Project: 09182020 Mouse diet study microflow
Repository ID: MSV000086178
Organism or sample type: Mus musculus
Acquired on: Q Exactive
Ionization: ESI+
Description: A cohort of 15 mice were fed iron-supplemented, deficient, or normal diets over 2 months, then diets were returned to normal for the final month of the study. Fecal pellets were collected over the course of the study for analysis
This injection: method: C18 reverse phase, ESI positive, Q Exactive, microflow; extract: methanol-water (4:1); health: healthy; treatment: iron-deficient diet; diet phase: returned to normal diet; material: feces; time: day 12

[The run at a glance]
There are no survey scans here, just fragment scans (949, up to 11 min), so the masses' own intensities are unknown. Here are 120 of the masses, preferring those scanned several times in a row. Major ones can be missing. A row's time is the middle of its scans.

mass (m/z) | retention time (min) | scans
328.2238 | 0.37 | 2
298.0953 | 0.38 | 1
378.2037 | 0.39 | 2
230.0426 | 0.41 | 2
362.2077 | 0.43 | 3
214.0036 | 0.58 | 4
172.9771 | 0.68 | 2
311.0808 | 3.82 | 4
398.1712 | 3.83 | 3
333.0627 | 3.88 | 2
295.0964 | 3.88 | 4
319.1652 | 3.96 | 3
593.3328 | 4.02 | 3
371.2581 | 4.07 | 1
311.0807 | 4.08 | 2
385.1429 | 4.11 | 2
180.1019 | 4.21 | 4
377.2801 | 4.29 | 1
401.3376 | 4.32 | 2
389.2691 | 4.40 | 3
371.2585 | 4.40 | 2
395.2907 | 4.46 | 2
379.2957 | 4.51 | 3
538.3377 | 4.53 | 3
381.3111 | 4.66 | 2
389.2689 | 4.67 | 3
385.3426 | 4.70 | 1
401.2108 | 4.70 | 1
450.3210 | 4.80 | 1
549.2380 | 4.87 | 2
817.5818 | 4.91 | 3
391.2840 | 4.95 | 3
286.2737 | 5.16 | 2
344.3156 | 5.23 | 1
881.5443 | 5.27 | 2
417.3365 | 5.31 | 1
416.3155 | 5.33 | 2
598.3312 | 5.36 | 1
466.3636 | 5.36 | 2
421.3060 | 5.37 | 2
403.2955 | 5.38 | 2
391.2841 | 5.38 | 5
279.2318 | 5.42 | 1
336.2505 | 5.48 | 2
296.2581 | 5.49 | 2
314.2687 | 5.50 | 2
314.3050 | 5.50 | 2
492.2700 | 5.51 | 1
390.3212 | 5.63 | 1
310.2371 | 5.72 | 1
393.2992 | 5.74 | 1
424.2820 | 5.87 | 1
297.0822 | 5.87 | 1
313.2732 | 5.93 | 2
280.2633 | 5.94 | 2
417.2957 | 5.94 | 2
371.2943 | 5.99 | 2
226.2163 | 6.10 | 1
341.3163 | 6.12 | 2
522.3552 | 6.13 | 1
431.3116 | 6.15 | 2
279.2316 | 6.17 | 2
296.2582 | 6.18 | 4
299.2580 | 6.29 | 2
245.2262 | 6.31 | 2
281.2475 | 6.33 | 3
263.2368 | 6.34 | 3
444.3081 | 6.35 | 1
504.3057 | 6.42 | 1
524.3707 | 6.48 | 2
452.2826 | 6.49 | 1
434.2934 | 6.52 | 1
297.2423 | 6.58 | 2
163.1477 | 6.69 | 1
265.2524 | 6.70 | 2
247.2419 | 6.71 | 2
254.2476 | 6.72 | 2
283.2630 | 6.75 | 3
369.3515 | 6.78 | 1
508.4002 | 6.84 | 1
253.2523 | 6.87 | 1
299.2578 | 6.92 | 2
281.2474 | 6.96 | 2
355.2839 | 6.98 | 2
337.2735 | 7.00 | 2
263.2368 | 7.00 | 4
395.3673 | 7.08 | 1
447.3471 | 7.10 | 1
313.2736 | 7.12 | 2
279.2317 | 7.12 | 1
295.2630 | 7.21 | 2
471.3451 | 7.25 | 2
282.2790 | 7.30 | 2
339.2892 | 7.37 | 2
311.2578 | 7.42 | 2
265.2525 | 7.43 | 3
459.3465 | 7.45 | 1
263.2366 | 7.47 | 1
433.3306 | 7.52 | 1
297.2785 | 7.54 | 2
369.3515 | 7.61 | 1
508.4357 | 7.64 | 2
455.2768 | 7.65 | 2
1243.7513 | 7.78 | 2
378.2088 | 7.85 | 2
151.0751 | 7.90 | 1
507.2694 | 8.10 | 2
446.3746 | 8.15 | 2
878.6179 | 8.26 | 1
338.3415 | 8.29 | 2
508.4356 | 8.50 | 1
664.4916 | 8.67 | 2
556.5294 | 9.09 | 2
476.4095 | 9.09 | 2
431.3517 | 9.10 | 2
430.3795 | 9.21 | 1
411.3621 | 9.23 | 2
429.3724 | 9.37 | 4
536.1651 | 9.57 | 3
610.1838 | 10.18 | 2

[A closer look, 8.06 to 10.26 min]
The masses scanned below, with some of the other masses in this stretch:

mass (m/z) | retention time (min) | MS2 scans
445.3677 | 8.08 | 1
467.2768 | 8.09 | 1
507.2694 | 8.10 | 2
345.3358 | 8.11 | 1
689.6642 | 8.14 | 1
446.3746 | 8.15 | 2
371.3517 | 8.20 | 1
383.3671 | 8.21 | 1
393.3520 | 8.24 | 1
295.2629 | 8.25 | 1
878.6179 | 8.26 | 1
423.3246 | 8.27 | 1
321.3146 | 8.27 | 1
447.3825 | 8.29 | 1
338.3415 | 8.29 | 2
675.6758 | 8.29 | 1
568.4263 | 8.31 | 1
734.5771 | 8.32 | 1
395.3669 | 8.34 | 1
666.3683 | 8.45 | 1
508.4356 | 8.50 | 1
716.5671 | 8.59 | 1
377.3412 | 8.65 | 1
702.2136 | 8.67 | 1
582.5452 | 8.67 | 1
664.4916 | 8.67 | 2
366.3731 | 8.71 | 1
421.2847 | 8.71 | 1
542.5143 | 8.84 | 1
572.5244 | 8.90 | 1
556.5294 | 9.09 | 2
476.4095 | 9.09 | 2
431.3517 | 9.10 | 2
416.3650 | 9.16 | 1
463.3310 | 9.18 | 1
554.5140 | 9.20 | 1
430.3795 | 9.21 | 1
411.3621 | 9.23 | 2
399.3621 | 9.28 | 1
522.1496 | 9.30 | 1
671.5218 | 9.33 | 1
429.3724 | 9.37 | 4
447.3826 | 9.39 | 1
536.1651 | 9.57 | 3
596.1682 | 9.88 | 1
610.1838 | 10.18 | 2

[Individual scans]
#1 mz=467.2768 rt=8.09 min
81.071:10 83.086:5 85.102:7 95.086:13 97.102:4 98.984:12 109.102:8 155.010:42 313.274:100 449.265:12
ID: Best ion formula, uncertain: C22H44O8P+.
Fragment ions:
  81.071: C6H9+
  83.086: C6H11+
  85.102: C6H13+
  95.086: C7H11+
  98.984: H4O4P+
  109.102: C8H13+
  155.010: C3H8O5P+
  313.274: C19H37O3+

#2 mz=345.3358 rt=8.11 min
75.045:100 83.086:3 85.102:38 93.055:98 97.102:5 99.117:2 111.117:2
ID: Tentative: MG O-18:0 (C21H44O3, [M+H]+). Class: ether monoacylglycerol.
Fragment ions:
  75.045: C3H7O2+
  83.086: C6H11+
  85.102: C6H13+
  93.055: C3H9O3+
  97.102: C7H13+
  99.117: C7H15+

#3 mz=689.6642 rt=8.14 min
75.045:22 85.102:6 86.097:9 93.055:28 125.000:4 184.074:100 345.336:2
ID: Elutes with scan 2, and the two masses fit one molecule, C21H44O3, as [M+H]+ there and [2M+H]+ here. Going by this scan only: Low-mass fragments fit 93.055 C3H9O3+, 86.097 C5H12N+, 85.102 C6H13+.

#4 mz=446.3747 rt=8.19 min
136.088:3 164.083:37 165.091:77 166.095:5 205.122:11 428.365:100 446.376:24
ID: Formula candidates: C27H48N3O2+, score 0.76. Top candidate: [M+H]+ of C27H47N3O2. If C27H48N3O2+: assigned ions: 428.365 C27H46N3O+, 205.122 C13H17O2+, 165.091 C10H13O2+. Neutral losses: H2O to 428.365.

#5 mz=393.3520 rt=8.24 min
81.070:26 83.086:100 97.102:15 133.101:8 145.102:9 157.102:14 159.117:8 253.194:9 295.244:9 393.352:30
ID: Best ion formula, uncertain: C29H45+.
Candidates, with the chance of each:
  7alpha-Hydroxystigmasterol, CCC(C=CC(C)C1CCC2C3C(O)C=C4CC(O)CCC4(C)C3CCC12C)C(C)C as [M+H-2H2O]+ (0.08)
  CCC(C=CC(C)C1CCC2C3C=CC4=CC=CCC4(C)C3CCC12C)C(C)C as [M+H]+ (0.05)
  CCC(C=CC(C)C1CCC2C3CC=C4CC(O)CC(O)C4(C)C3CCC12C)C(C)C as [M+H-2H2O]+ (0.05)
  not listed (0.82)
Fragment ions:
  81.070: C6H9+
  83.086: C6H11+
  97.102: C7H13+
  133.101: C10H13+
  145.102: C11H13+
  157.102: C12H13+
  159.117: C12H15+
  295.244: C22H31+ loss of C7H14
  393.352: C29H45+ (precursor)

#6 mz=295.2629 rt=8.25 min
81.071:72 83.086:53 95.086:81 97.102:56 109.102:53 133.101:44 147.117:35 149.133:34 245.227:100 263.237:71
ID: A weak lead: FA 18:1;O methyl ester, C19H36O3, [M+H-H2O]+.
Fragment ions:
  81.071: C6H9+
  83.086: C6H11+
  95.086: C7H11+
  97.102: C7H13+
  109.102: C8H13+
  133.101: C10H13+
  147.117: C11H15+
  149.133: C11H17+
  245.227: C18H29+
  263.237: C18H31O+ loss of CH4O

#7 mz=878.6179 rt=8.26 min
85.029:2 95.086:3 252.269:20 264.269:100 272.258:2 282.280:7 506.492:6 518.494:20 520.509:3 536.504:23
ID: A weak lead: Hex2Cer 34:1;O3, C46H87NO14, [M+H]+.
Fragment ions:
  252.269: C17H34N+
  264.269: C18H34N+
  282.280: C18H36NO+
  518.494: C34H64NO2+
  536.504: C34H66NO3+

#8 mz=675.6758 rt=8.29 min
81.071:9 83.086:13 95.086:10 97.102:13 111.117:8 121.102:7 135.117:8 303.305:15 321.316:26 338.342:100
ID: Best ion formula, uncertain: C44H87N2O2+.
Fragment ions:
  81.071: C6H9+
  83.086: C6H11+
  95.086: C7H11+
  97.102: C7H13+
  111.117: C8H15+
  135.117: C10H15+
  303.305: C22H39+
  321.316: C22H41O+
  338.342: C22H44NO+

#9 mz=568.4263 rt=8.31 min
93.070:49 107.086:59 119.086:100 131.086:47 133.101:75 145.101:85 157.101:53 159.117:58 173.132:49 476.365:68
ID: Formula candidates: C38H54N3O+, score 0.15. Low-mass fragments fit 173.132 C13H17+, 159.117 C12H15+, 145.101 C11H13+, 133.101 C10H13+, 131.086 C10H11+, 119.086 C9H11+, 107.086 C8H11+, 93.070 C7H9+.

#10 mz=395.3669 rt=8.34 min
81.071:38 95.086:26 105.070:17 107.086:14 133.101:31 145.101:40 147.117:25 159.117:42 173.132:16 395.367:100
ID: Best ion formula, uncertain: C29H47+. Class: Steroids and steroid derivatives.
Candidates, with the chance of each:
  Ikshusterol, CCC(CCC(C)C1CCC2C3C(O)C=C4CC(O)CCC4(C)C3CCC12C)C(C)C as [M+H-2H2O]+ (0.19)
  Stigmast-4-ene-3,6-diol, CCC(CCC(C)C1CCC2C3CC(O)C4=CC(O)CCC4(C)C3CCC12C)C(C)C as [M+H-2H2O]+ (0.04)
  CCC(CCC(C)C1CCC2C3C=CC4=CC=CCC4(C)C3CCC12C)C(C)C as [M+H]+ (0.04)
  not listed (0.73)
Fragment ions:
  81.071: C6H9+
  95.086: C7H11+
  105.070: C8H9+
  107.086: C8H11+
  133.101: C10H13+
  145.101: C11H13+
  147.117: C11H15+
  159.117: C12H15+
  173.132: C13H17+
  395.367: C29H47+ (precursor)

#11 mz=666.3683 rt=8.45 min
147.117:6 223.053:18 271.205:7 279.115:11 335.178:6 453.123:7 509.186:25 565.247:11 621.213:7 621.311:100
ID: Neutral losses: C2H7N to 621.311. Low-mass fragments fit 147.117 C11H15+.

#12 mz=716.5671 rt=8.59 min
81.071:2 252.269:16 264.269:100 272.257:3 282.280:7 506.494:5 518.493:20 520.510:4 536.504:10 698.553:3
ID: Likely the lipid HexCer 34:1;O3 (C40H77NO9, [M+H]+).
Fragment ions:
  252.269: C17H34N+
  264.269: C18H34N+
  282.280: C18H36NO+
  506.494: C33H64NO2+
  518.493: C34H64NO2+
  520.510: C34H66NO2+
  536.504: C34H66NO3+

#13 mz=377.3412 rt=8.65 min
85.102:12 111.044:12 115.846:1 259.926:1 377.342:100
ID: C25H45O2+; most likely C25H44O2 as [M+H]+. No structure assigned.
Candidates for C25H44O2 [M+H]+, with the chance of each:
  4-nonadecoxyphenol, CCCCCCCCCCCCCCCCCCCOc1ccc(O)cc1 (0.33)
  5-Nonadecylresorcinol, CCCCCCCCCCCCCCCCCCCc1cc(O)cc(O)c1 (0.14)
  3-nonadecoxyphenol, CCCCCCCCCCCCCCCCCCCOc1cccc(O)c1 (0.05)
  3-(5-pentyltetradecoxy)phenol, CCCCCCCCCC(CCCCC)CCCCOc1cccc(O)c1 (0.05)
  2-nonadecoxyphenol, CCCCCCCCCCCCCCCCCCCOc1ccccc1O (0.04)
  not listed (0.39)
Fragment ions:
  85.102: C6H13+
  111.044: C6H7O2+
  377.342: C25H45O2+ (precursor)

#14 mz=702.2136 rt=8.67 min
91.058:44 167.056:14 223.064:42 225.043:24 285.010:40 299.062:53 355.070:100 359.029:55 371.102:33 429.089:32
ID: Likely siloxane background ion.

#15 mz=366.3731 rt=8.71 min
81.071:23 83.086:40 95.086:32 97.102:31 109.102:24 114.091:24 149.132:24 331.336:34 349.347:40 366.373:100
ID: C24H48NO+; most likely C24H47NO as [M+H]+. No structure assigned. Class: Fatty Acyls.
Fragment ions:
  81.071: C6H9+
  83.086: C6H11+
  95.086: C7H11+
  97.102: C7H13+
  109.102: C8H13+
  114.091: C6H12NO+
  149.132: C11H17+
  331.336: C24H43+ loss of H2O + NH3
  349.347: C24H45O+ loss of NH3
  366.373: C24H48NO+ (precursor)

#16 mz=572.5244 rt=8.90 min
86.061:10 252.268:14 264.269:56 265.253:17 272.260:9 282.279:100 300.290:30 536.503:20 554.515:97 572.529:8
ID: A weak lead: Cer 34:0;O4, C34H69NO5, [M+H]+.
Fragment ions:
  86.061: C4H8NO+
  264.269: C18H34N+
  265.253: C18H33O+
  272.260: C16H34NO2+
  282.279: C18H36NO+
  300.290: C18H38NO2+
  536.503: C34H66NO3+ loss of 2 H2O
  554.515: C34H68NO4+ loss of H2O
  572.529: C34H70NO5+ (precursor)

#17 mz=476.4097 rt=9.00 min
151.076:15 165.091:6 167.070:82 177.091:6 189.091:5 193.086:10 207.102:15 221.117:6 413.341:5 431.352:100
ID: Best ion formula, uncertain: C30H54NO3+. This spectrum alone may not be enough to confirm it.
Fragment ions:
  151.076: C9H11O2+
  165.091: C10H13O2+
  167.070: C9H11O3+
  177.091: C11H13O2+
  189.091: C12H13O2+
  193.086: C11H13O3+
  207.102: C12H15O3+
  221.117: C13H17O3+
  413.341: C28H45O2+
  431.352: C28H47O3+ loss of C2H7N

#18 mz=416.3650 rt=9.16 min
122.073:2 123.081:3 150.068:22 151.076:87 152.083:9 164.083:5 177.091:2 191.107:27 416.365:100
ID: Formula candidates: C24H51NO2P+, score 0.16.

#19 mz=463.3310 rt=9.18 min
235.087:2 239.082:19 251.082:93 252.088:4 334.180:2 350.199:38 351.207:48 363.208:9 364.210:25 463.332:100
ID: Tentatively 1,4-bis(octylamino)anthracene-9,10-dione, CCCCCCCCNc1ccc(NCCCCCCCC)c2c1C(=O)c1ccccc1C2=O or a related isomer (C30H42N2O2, [M+H]+).
Candidates for C30H42N2O2 [M+H]+, with the chance of each:
  1,4-bis(octylamino)anthracene-9,10-dione, CCCCCCCCNc1ccc(NCCCCCCCC)c2c1C(=O)c1ccccc1C2=O (0.26)
  1,4-bis(2-ethylhexylamino)anthracene-9,10-dione, CCCCC(CC)CNc1ccc(NCC(CC)CCCC)c2c1C(=O)c1ccccc1C2=O (0.26)
  not listed (0.48)
Fragment ions:
  239.082: C14H11N2O2+
  251.082: C15H11N2O2+
  350.199: C22H26N2O2+•
  351.207: C22H27N2O2+
  363.208: C23H27N2O2+
  463.332: C30H43N2O2+ (precursor)

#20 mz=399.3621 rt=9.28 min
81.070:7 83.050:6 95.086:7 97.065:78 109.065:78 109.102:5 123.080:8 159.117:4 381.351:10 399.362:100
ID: [M+H]+ of C28H46O; best candidate, uncertain: campest-4-en-3-one, CC(C)C(C)CCC(C)C1CCC2C3CCC4=CC(=O)CCC4(C)C3CCC12C. Class: Steroids and steroid derivatives.
Candidates for C28H46O [M+H]+, with the chance of each:
  campest-4-en-3-one, CC(C)C(C)CCC(C)C1CCC2C3CCC4=CC(=O)CCC4(C)C3CCC12C (0.69)
  CCC(C)CCCC(C)C1CCC2C3CCC4=CC(=O)CCC4(C)C3CCC12C (0.03)
  not listed (0.28)
Fragment ions:
  81.070: C6H9+
  83.050: C5H7O+
  95.086: C7H11+
  97.065: C6H9O+
  109.065: C7H9O+
  109.102: C8H13+
  123.080: C8H11O+
  159.117: C12H15+
  381.351: C28H45+ loss of H2O
  399.362: C28H47O+ (precursor)

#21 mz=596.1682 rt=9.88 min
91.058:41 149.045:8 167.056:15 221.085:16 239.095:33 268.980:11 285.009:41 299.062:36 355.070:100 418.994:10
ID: Likely siloxane background ion.

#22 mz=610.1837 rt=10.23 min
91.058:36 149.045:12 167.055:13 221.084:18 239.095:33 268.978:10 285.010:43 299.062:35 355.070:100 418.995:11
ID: Likely siloxane background ion.

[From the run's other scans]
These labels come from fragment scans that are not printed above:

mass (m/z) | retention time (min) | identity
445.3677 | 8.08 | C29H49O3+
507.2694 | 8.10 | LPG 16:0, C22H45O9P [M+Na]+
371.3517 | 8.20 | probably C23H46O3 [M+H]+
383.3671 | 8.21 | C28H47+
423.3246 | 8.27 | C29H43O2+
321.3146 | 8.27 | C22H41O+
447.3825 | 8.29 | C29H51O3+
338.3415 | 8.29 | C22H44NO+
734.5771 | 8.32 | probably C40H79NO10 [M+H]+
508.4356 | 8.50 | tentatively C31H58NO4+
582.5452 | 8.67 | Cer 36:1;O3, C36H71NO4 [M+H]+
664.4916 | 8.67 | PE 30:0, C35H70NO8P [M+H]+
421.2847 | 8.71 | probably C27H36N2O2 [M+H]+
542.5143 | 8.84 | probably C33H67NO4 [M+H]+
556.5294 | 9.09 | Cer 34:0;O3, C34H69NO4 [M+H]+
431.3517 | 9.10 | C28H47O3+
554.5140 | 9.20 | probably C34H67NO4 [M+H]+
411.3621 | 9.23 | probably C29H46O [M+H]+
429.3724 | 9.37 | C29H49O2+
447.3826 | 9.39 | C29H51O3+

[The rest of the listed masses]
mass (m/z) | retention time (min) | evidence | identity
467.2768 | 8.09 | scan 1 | tentatively C22H44O8P+
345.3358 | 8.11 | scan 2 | tentatively MG O-18:0 or an isomer, C21H44O3 [M+H]+
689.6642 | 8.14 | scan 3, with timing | probably [2M+H]+ of the molecule that gives 345.3358 (tentatively MG O-18:0 or an isomer)
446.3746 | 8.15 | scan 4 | unknown
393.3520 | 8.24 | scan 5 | tentatively C29H45+
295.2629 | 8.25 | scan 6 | tentatively FA 18:1;O methyl ester, C19H36O3 [M+H-H2O]+
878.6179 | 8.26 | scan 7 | tentatively Hex2Cer 34:1;O3, C46H87NO14 [M+H]+
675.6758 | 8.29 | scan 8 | tentatively C44H87N2O2+
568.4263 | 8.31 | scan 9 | unknown
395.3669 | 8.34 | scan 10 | tentatively C29H47+
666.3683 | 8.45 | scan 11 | unknown
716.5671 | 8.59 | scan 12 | likely HexCer 34:1;O3, C40H77NO9 [M+H]+
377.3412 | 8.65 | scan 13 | probably C25H44O2 [M+H]+
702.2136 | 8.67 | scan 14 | probably a siloxane background ion
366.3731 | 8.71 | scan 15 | probably C24H47NO [M+H]+
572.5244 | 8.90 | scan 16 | tentatively Cer 34:0;O4, C34H69NO5 [M+H]+
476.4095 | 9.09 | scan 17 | tentatively C30H54NO3+
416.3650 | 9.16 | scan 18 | unknown
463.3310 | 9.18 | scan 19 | tentatively 1,4-bis(octylamino)anthracene-9,10-dione or an isomer, C30H42N2O2 [M+H]+, usually a lab contaminant
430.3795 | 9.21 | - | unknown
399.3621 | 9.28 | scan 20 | tentatively campest-4-en-3-one, C28H46O [M+H]+
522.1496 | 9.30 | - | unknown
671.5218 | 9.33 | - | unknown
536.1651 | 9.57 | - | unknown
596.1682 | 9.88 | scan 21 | probably a siloxane background ion
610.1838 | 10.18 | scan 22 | probably a siloxane background ion

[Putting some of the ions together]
- At 8.11 min, 2 masses probably come from one molecule, tentatively MG O-18:0 or an isomer (C21H44O3): 345.3358 [M+H]+ and 689.6642 [2M+H]+.